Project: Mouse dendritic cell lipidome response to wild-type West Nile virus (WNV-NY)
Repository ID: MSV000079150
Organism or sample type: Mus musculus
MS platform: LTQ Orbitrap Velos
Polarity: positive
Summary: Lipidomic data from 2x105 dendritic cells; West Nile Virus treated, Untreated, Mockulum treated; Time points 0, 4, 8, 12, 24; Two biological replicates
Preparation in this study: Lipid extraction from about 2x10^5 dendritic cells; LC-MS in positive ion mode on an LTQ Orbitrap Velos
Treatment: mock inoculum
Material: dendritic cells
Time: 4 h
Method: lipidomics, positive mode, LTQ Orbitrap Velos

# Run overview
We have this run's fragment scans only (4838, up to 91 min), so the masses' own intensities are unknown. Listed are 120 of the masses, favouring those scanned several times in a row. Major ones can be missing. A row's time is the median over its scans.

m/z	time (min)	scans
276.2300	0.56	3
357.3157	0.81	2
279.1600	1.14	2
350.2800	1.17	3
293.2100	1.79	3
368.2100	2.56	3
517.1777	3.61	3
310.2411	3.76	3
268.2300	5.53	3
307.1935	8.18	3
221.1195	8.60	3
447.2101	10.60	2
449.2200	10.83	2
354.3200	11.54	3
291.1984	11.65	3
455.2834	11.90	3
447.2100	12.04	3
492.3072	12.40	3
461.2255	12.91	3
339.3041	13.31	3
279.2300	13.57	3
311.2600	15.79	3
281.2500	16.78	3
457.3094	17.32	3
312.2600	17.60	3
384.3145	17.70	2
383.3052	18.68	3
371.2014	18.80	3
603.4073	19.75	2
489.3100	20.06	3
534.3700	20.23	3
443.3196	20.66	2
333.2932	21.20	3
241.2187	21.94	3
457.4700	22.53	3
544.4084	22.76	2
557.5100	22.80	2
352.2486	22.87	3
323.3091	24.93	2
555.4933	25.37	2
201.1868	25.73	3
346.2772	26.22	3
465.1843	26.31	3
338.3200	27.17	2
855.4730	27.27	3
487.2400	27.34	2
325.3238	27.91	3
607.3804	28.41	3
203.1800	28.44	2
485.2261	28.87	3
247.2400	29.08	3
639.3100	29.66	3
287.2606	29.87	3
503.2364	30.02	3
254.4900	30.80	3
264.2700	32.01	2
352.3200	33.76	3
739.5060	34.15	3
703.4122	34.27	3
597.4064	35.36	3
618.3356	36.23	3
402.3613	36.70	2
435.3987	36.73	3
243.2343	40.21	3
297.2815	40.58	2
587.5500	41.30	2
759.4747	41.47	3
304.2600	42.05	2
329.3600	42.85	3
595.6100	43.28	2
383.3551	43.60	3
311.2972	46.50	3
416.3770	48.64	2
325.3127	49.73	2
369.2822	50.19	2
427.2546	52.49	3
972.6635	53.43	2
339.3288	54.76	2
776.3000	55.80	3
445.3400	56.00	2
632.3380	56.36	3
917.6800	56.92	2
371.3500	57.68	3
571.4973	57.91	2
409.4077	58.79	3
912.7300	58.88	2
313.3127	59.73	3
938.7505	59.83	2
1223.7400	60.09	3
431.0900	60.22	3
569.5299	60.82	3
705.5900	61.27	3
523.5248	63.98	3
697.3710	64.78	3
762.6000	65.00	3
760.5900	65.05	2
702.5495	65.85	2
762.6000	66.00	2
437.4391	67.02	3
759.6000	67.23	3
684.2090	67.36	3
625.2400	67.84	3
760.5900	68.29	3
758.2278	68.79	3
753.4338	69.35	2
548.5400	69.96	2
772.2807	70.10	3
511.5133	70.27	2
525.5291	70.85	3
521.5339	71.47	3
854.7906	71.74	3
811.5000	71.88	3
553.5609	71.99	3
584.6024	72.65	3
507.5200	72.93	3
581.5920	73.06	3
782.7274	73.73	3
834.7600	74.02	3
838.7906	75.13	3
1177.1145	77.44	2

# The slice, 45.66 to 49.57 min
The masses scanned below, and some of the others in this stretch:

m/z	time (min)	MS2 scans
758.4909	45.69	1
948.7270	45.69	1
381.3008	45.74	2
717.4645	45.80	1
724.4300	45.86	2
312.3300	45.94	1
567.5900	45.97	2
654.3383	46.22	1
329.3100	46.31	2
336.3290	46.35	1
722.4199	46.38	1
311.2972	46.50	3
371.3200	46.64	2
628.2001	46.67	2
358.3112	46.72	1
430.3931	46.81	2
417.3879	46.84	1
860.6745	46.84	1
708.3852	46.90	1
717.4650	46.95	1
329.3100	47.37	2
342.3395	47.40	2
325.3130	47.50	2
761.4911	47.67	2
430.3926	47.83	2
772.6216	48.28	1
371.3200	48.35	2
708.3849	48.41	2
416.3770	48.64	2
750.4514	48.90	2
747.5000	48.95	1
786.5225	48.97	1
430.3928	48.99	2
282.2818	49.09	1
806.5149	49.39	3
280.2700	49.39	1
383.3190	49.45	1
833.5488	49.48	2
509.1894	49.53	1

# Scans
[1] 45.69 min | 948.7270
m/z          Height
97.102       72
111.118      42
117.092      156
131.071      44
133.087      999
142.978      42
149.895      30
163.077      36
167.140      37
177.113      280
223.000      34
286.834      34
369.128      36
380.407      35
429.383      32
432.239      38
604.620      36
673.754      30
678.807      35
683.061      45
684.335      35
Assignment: Likely formula C48H98O16 ([M+NH4]+, ion C48H102NO16+). (p = 0.90).
Peaks: 97.102 C7H13+ | 111.118 C8H15+ | 117.092 C6H13O2+ | 131.071 C6H11O3+ | 133.087 C6H13O3+ | 177.113 C8H17O4+

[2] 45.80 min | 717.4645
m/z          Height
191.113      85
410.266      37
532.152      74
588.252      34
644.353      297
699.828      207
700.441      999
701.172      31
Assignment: Ranked ion formulas (unconfirmed): C45H60F3N2O2+, score 0.14. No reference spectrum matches.

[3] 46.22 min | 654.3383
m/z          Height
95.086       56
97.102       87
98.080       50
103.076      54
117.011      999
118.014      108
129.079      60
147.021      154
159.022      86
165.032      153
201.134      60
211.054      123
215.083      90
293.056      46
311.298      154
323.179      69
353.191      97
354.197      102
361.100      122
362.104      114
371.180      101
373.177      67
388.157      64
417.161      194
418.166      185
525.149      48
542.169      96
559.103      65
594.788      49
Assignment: Fragments with one fitting formula: 103.076 C5H11O2+, 97.102 C7H13+, 95.086 C7H11+. No formula scored well. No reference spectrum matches.

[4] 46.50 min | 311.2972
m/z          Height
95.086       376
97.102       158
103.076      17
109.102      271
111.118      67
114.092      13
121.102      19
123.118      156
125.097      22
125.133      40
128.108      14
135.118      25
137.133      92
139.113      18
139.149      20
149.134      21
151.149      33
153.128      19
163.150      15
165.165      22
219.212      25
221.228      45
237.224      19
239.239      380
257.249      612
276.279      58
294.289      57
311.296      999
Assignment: Composition C20H39O2+; not identified further. (p = 0.98).
Peaks: 95.086 C7H11+ | 97.102 C7H13+ | 109.102 C8H13+ | 111.118 C8H15+ | 123.118 C9H15+ | 125.133 C9H17+ | 135.118 C10H15+ | 137.133 C10H17+ | 151.149 C11H19+ | 221.228 C16H29+ (loss of C4H10O2) | 239.239 C16H31O+ (loss of C4H8O) | 257.249 C16H33O2+ (loss of C4H6) | 311.296 precursor

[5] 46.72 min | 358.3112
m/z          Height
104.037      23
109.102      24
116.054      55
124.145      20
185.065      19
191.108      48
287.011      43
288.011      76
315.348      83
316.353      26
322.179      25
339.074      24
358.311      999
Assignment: Tentative composition C22H41NNaO+. This ion alone may not settle the call.

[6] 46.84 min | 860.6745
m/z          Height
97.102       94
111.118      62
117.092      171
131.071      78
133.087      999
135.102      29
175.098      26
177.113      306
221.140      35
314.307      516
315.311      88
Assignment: Composition C44H94NO14+; not identified further. (p = 0.93). Likely class: Organooxygen compounds.
Peaks: 97.102 C7H13+ | 111.118 C8H15+ | 117.092 C6H13O2+ | 131.071 C6H11O3+ | 133.087 C6H13O3+ | 177.113 C8H17O4+ | 314.307 C19H40NO2+

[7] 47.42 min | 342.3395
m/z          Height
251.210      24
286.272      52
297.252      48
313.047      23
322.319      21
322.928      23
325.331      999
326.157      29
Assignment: Tentative composition C21H44NO2+.

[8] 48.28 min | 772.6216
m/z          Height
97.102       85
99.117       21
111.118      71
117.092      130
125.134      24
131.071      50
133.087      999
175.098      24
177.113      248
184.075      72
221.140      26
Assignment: [M+NH4]+ of C40H82O12; a weak lead is CCCCCCCCCCCCCCCCCCOCCOCCOCCOCCOCCOCCOCCOCCOCCOCCOCCO or something close to it. (p = 0.52).
Ranked candidates for C40H82O12 [M+NH4]+: CCCCCCCCCCCCCCCCCCOCCOCCOCCOCCOCCOCCOCCOCCOCCOCCOCCO: 0.36 | other: 0.64
Peaks: 97.102 C7H13+ | 111.118 C8H15+ | 117.092 C6H13O2+ | 131.071 C6H11O3+ | 133.087 C6H13O3+ | 177.113 C8H17O4+

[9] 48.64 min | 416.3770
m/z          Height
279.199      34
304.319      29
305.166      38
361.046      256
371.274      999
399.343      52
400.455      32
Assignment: Tentative composition C24H50NO4+. Some main peaks are unassigned, so the spectrum may be mixed.

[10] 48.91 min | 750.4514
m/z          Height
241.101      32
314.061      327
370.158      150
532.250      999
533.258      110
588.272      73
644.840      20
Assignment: Likely formula C44H61N3O6 ([M+Na]+, ion C44H61N3NaO6+). This scan alone may not settle the call. (p = 0.80).
Ranked candidates for C44H61N3O6 [M+Na]+: CC(C)(C)c1cc(Cn2c(=O)n(Cc3cc(C(C)(C)C)c(O)c(C(C)(C)C)c3)c(=O)n(Cc3cc(C(C)(C)C)c(O)c(C(C)(C)C)c3)c2=O)ccc1O: 0.17 | other: 0.83
Peaks: 370.158 C23H20N3O2+

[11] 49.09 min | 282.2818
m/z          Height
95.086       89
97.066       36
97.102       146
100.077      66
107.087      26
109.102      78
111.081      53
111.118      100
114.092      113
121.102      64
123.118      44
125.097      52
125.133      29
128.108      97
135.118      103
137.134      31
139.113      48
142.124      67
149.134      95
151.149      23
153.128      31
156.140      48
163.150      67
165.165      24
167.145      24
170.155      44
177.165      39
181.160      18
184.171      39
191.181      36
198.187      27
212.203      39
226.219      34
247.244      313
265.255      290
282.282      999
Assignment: A weak lead: FA 18:1 amide, C18H35NO, [M+H]+. (p = 0.50).
Peaks: 95.086 C7H11+ | 97.066 C6H9O+ | 97.102 C7H13+ | 100.077 C5H10NO+ | 107.087 C8H11+ | 109.102 C8H13+ | 111.081 C7H11O+ | 111.118 C8H15+ | 114.092 C6H12NO+ | 121.102 C9H13+ | 123.118 C9H15+ | 125.097 C8H13O+ | 125.133 C9H17+ | 128.108 C7H14NO+ | 135.118 C10H15+ | 137.134 C10H17+ | 139.113 C9H15O+ | 142.124 C8H16NO+ | 149.134 C11H17+ | 151.149 C11H19+ | 153.128 C10H17O+ | 156.140 C9H18NO+ | 165.165 C12H21+ | 167.145 C11H19O+ | 170.155 C10H20NO+ | 181.160 C12H21O+ | 184.171 C11H22NO+ (loss of C7H14) | 198.187 C12H24NO+ (loss of C6H12) | 212.203 C13H26NO+ (loss of C5H10) | 226.219 C14H28NO+ (loss of C4H8) | 247.244 C18H31+ (loss of H2O + NH3) | 265.255 C18H33O+ (loss of NH3) | 282.282 precursor

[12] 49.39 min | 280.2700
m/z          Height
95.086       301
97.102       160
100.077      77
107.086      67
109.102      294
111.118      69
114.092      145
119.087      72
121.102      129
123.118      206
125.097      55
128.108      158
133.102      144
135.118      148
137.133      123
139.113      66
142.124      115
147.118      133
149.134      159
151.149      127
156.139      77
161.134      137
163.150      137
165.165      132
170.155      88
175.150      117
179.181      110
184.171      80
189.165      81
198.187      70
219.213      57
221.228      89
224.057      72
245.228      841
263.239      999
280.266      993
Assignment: No formula scored well. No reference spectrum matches.

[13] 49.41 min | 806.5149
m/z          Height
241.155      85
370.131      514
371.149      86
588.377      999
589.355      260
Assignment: Tentative composition C48H69N3NaO6+. This scan alone may not settle the call.

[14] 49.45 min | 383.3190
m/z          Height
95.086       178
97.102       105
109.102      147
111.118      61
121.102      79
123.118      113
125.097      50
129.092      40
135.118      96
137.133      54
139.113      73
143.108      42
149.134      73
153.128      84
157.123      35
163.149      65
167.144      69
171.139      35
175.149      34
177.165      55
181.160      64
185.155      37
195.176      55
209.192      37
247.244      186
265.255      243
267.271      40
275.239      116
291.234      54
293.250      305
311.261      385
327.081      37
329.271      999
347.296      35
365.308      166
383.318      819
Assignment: Composition C23H43O4+; not identified further. (p = 0.98).
Peaks: 95.086 C7H11+ | 97.102 C7H13+ | 109.102 C8H13+ | 111.118 C8H15+ | 121.102 C9H13+ | 123.118 C9H15+ | 125.097 C8H13O+ | 129.092 C7H13O2+ | 135.118 C10H15+ | 137.133 C10H17+ | 139.113 C9H15O+ | 143.108 C8H15O2+ | 149.134 C11H17+ | 153.128 C10H17O+ | 163.149 C12H19+ | 167.144 C11H19O+ | 177.165 C13H21+ | 181.160 C12H21O+ | 195.176 C13H23O+ | 247.244 C18H31+ | 265.255 C18H33O+ | 293.250 C19H33O2+ (loss of C4H10O2) | 311.261 C19H35O3+ (loss of C4H8O) | 329.271 C19H37O4+ (loss of C4H6) | 365.308 C23H41O3+ (loss of H2O) | 383.318 precursor

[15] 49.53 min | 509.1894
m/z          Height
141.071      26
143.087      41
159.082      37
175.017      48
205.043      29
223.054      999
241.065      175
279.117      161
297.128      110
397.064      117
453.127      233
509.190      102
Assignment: Likely metal adduct ion. (p = 0.66)

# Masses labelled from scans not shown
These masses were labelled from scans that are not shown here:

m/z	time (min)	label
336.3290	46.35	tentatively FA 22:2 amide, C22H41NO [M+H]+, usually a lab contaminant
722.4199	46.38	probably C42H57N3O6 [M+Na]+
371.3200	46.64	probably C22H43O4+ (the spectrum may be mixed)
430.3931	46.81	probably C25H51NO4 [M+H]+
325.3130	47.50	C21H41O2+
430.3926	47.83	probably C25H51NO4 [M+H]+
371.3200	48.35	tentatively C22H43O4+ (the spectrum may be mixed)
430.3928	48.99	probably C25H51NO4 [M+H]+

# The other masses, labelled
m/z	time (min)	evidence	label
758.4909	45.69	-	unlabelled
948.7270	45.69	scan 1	probably C48H98O16 [M+NH4]+
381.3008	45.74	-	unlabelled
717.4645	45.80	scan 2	unlabelled
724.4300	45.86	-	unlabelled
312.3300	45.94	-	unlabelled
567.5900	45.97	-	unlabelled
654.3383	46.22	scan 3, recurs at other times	unlabelled (perhaps background, or a peak's tail)
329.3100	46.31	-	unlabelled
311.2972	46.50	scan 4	C20H39O2+
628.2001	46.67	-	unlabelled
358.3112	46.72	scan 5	tentatively C22H41NNaO+
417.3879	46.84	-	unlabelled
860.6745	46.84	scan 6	C44H94NO14+
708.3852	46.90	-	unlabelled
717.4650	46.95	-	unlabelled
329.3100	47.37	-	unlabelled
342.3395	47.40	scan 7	tentatively C21H44NO2+
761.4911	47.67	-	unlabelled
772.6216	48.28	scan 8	tentatively CCCCCCCCCCCCCCCCCCOCCOCCOCCOCCOCCOCCOCCOCCOCCOCCOCCO or an isomer, C40H82O12 [M+NH4]+, usually a lab contaminant
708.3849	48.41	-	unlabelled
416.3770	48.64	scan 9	tentatively C24H50NO4+ (the spectrum may be mixed)
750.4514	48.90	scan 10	probably C44H61N3O6 [M+Na]+
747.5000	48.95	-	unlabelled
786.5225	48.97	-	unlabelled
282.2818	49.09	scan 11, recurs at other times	tentatively FA 18:1 amide, C18H35NO [M+H]+, usually a lab contaminant (perhaps background, or a peak's tail)
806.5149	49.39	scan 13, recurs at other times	tentatively C48H69N3NaO6+ (perhaps background, or a peak's tail)
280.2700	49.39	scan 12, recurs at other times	unlabelled (perhaps background, or a peak's tail)
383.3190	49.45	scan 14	C23H43O4+
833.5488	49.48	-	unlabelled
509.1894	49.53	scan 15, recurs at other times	probably a metal adduct ion (perhaps background, or a peak's tail)